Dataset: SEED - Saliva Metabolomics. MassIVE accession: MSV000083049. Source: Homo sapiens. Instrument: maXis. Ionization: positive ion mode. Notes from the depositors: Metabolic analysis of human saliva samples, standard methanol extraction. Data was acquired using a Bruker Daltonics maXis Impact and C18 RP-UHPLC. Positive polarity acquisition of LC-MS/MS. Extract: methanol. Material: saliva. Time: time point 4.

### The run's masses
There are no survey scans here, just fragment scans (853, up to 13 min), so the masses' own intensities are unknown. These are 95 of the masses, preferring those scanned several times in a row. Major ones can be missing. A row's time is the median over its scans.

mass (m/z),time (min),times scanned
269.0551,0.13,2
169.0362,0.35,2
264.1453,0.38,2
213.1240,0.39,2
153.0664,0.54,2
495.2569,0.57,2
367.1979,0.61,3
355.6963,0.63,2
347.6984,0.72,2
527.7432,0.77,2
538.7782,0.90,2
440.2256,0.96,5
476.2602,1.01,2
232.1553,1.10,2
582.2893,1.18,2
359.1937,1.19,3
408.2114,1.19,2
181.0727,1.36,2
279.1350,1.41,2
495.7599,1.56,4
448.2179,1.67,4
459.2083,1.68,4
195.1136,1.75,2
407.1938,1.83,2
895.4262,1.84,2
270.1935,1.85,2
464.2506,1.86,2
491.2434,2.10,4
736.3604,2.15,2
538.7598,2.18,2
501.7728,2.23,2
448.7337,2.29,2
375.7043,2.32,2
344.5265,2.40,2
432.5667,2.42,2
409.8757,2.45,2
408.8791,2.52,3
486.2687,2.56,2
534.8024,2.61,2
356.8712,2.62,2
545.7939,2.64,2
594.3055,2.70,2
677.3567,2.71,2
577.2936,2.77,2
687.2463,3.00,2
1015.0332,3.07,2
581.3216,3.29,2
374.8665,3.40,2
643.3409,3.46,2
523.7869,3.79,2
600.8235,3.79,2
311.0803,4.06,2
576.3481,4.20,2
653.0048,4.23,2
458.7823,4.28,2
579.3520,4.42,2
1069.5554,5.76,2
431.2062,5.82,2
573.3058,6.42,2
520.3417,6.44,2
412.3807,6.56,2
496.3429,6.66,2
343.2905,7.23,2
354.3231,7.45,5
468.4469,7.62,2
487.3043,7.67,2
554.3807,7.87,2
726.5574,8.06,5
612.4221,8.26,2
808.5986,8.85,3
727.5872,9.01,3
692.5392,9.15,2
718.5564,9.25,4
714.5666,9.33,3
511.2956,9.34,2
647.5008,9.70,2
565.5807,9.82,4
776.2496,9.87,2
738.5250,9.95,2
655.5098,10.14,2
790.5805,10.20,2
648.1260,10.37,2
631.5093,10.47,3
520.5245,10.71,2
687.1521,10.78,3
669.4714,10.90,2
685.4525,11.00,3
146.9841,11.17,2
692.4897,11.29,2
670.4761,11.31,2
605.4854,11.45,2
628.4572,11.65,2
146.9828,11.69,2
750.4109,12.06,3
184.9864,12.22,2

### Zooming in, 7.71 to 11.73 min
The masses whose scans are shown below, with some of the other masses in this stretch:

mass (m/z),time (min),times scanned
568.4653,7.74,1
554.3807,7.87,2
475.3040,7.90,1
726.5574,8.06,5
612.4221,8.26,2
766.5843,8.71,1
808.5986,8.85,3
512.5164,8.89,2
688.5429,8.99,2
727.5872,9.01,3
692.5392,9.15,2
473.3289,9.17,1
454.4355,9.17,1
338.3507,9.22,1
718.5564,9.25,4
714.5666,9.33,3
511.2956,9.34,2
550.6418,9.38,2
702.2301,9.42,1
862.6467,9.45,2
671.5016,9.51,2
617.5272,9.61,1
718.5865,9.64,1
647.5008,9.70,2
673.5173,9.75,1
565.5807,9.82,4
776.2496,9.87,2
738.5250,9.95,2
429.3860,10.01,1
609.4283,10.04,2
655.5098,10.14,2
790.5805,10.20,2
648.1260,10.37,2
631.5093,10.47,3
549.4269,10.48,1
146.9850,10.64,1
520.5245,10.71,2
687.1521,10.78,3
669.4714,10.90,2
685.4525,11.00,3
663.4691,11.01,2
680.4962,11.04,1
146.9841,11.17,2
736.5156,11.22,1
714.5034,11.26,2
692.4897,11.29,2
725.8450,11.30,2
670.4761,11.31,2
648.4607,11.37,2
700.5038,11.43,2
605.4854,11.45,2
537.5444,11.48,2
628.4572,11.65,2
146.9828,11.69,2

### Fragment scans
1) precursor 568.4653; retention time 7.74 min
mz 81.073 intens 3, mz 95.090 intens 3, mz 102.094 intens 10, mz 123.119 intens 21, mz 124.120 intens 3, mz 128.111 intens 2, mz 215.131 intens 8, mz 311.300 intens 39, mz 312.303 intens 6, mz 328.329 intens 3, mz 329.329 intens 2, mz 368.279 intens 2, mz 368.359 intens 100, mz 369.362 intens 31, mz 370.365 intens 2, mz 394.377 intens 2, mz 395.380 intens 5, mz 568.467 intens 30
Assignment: Best ion formula, uncertain: C33H62NO6+. A better scan would help confirm this. Much of the strong signal is not assigned to this ion.

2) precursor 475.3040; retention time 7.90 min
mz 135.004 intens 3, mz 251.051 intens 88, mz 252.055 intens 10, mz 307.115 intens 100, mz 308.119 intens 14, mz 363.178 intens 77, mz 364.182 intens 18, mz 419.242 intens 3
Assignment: C28H44O4P+; most likely C28H43O4P as [M+H]+. No structure assigned. Much of the strong signal is not assigned to this ion.

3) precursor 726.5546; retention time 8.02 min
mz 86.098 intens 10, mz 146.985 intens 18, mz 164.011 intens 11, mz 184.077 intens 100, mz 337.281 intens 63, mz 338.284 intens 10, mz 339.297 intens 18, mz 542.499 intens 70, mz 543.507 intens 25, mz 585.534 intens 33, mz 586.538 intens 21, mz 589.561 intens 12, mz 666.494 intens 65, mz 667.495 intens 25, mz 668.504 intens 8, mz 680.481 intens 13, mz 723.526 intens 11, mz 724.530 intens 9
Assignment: Precursor loses C2H8NO4P to 585.534. By mass alone: 86.098 C5H12N+.

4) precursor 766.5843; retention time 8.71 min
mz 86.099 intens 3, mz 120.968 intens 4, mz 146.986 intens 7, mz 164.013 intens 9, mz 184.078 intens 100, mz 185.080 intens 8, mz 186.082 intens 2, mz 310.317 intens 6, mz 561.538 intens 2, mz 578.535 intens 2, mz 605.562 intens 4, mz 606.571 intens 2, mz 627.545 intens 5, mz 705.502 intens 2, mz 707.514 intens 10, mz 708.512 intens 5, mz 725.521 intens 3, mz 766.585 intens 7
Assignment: Best ion formula, uncertain: C44H81NO7P+. Class: Glycerophospholipids.
Peak assignments: 766.585 = C44H81NO7P+ (precursor); 184.078 = C12H10NO+; 146.986 = C4H4O4P+

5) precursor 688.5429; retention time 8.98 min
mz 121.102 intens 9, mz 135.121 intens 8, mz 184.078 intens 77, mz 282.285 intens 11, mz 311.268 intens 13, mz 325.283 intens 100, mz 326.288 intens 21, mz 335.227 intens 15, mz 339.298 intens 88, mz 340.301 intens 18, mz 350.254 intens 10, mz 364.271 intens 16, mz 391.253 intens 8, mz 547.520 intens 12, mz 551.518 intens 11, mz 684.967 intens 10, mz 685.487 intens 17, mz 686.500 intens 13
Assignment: Precursor loses C2H8NO4P to 547.520. By mass alone: 121.102 C9H13+.

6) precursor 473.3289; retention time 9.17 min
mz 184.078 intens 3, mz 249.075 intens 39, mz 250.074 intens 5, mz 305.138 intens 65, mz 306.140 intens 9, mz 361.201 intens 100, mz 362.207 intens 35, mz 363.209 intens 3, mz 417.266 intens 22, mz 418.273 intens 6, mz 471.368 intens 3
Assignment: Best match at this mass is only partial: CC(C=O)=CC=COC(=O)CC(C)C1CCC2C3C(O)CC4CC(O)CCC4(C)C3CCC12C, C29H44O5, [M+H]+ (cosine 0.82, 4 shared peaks). Candidate ion formulas, none certain: C29H45O5+, score 0.59. If right, neutral C29H44O5, [M+H]+. If C29H45O5+: peaks explained: 417.266 C25H37O5+, 361.201 C21H29O5+, 305.138 C17H21O5+, 249.075 C13H13O5+. Precursor loses C4H8 to 417.266.

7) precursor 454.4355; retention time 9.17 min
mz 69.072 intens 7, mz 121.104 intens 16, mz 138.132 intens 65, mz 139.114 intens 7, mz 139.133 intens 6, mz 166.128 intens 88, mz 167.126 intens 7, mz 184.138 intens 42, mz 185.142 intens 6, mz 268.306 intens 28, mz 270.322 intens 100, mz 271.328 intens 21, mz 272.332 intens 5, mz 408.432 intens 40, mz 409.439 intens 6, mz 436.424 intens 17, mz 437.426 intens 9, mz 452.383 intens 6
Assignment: Precursor loses H2O to 436.424, CH2O2 to 408.432.

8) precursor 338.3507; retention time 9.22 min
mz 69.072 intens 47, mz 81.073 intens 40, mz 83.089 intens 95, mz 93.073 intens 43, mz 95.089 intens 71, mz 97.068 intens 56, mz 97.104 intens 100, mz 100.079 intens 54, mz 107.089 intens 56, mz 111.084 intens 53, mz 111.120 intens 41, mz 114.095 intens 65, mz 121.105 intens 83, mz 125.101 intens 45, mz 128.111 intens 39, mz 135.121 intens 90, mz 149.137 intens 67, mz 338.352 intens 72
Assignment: Unknown.

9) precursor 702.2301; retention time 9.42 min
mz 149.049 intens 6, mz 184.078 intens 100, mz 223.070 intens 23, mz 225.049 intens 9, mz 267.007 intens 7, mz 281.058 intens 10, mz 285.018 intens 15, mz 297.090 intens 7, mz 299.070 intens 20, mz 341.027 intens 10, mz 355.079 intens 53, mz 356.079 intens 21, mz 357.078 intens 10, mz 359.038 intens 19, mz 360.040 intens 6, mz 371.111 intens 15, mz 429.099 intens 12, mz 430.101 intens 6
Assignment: Reads as siloxane background ion.

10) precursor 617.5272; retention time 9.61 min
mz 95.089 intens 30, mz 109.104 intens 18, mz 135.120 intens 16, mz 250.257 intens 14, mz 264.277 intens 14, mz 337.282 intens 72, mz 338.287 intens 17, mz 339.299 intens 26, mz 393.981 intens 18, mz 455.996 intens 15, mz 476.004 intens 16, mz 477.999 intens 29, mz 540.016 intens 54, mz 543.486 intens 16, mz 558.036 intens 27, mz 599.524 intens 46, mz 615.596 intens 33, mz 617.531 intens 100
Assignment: Best ion formula, uncertain: C38H69N2O4+.

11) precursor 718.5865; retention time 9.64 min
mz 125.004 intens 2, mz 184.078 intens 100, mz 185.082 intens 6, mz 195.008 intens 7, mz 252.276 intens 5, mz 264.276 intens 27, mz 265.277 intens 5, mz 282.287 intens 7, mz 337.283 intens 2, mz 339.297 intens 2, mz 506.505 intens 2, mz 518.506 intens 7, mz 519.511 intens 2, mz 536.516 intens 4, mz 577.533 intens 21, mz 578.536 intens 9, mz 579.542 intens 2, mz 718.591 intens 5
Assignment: C40H80NO9+; most likely C40H79NO9 as [M+H]+. No structure assigned. Class: Fatty Acyls. A better scan would help confirm this.
Peak assignments: 718.591 = C40H80NO9+ (precursor); 184.078 = C12H10NO+

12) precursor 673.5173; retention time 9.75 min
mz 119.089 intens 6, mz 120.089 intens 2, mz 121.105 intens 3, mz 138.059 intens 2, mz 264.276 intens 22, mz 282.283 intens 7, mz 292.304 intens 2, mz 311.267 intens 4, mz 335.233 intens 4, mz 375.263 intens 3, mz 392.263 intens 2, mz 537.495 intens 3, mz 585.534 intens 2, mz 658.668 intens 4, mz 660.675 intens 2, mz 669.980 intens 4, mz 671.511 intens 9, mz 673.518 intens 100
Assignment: Best ion formula, uncertain: C38H74O7P+. This ion alone may not settle the call.

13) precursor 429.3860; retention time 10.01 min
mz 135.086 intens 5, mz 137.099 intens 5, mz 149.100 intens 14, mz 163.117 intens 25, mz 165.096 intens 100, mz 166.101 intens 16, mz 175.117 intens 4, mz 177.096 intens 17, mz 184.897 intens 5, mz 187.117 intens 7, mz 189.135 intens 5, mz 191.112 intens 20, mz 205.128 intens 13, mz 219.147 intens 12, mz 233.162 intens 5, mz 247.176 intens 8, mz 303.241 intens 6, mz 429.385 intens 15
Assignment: Best ion formula, uncertain: C28H49N2O+. The call may need more than this one scan. Much of the strong signal is not assigned to this ion.

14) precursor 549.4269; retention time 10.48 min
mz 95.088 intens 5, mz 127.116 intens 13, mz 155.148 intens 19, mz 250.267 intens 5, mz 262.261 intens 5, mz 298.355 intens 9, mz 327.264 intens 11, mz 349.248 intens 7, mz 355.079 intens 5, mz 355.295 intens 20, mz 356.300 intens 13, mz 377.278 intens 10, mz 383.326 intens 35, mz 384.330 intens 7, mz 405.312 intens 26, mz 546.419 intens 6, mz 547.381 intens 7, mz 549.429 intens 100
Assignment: Candidate ion formulas, none certain: C32H57N2O5+, score 0.09.

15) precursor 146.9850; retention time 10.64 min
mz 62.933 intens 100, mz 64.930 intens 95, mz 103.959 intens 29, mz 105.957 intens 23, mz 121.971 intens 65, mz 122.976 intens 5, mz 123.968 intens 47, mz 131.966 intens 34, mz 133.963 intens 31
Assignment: Reads as inorganic or metal-containing ion.

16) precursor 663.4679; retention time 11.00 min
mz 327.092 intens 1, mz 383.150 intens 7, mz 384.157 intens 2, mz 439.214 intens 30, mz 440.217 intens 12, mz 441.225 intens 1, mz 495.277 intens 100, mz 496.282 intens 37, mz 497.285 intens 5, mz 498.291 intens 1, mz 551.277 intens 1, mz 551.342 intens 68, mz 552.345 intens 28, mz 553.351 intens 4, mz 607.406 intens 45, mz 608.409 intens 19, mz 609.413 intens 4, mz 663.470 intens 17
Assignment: Candidate ion formulas, none certain: C42H63O6+, score 0.09. Precursor loses C4H8 to 607.406.

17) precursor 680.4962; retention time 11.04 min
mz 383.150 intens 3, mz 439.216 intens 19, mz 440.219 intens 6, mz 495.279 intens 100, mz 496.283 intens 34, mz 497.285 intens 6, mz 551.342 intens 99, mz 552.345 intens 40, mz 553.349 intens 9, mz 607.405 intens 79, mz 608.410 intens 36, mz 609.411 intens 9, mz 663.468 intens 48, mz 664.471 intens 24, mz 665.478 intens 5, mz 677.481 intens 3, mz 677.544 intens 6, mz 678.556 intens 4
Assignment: Candidate ion formulas, none certain: C35H70NO11+, score 0.26; C48H62N3+, score 0.11. Precursor loses NH3 to 663.468.

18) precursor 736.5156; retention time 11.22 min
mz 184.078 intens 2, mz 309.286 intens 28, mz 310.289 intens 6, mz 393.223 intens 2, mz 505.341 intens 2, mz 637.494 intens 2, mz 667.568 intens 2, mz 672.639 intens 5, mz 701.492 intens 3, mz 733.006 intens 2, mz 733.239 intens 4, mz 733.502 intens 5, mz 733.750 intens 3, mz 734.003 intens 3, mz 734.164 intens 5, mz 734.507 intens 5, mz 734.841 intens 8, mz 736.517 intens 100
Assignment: Best ion formula, uncertain: C38H75NO10P+.

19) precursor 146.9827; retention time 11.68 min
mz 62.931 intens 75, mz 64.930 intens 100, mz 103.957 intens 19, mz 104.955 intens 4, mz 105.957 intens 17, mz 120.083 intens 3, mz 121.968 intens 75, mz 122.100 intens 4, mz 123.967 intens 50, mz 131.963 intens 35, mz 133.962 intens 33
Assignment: Reads as inorganic or metal-containing ion.

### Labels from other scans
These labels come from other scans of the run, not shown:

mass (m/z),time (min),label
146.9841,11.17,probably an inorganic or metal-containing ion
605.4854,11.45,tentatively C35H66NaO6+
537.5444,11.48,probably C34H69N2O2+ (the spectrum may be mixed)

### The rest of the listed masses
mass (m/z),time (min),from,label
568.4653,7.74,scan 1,tentatively C33H62NO6+ (the spectrum may be mixed)
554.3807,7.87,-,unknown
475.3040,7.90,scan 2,probably C28H43O4P [M+H]+ (the spectrum may be mixed)
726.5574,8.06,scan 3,unknown
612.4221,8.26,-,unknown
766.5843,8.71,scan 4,tentatively C44H81NO7P+
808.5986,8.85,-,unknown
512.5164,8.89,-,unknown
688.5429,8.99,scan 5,unknown
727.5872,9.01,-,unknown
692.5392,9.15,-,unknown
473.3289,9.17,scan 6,unknown
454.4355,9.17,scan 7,unknown
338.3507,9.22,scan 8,unknown
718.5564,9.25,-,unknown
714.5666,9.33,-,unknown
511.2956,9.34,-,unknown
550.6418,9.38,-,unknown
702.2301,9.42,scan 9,probably a siloxane background ion
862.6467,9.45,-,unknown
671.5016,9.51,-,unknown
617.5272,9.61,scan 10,tentatively C38H69N2O4+
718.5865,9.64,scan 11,probably C40H79NO9 [M+H]+
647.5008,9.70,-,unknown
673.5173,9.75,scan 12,tentatively C38H74O7P+
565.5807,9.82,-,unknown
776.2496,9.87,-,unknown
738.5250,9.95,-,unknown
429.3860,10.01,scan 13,tentatively C28H49N2O+ (the spectrum may be mixed)
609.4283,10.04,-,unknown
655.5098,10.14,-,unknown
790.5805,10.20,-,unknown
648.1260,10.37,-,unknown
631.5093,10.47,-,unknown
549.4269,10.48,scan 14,unknown
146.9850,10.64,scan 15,probably an inorganic or metal-containing ion
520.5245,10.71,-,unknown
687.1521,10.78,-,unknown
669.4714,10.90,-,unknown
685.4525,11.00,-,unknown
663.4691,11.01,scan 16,unknown
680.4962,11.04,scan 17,unknown
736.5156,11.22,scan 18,"tentatively C38H75NO10P+, in a PEG-type series, so probably a contaminant"
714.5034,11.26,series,"likely an ethoxylated polymer, one of a series with steps of C2H4O"
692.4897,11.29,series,"likely an ethoxylated polymer, one of a series with steps of C2H4O"
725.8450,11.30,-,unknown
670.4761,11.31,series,"likely an ethoxylated polymer, one of a series with steps of C2H4O"
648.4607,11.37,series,"likely an ethoxylated polymer, one of a series with steps of C2H4O"
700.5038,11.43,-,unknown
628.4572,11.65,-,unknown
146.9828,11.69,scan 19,probably an inorganic or metal-containing ion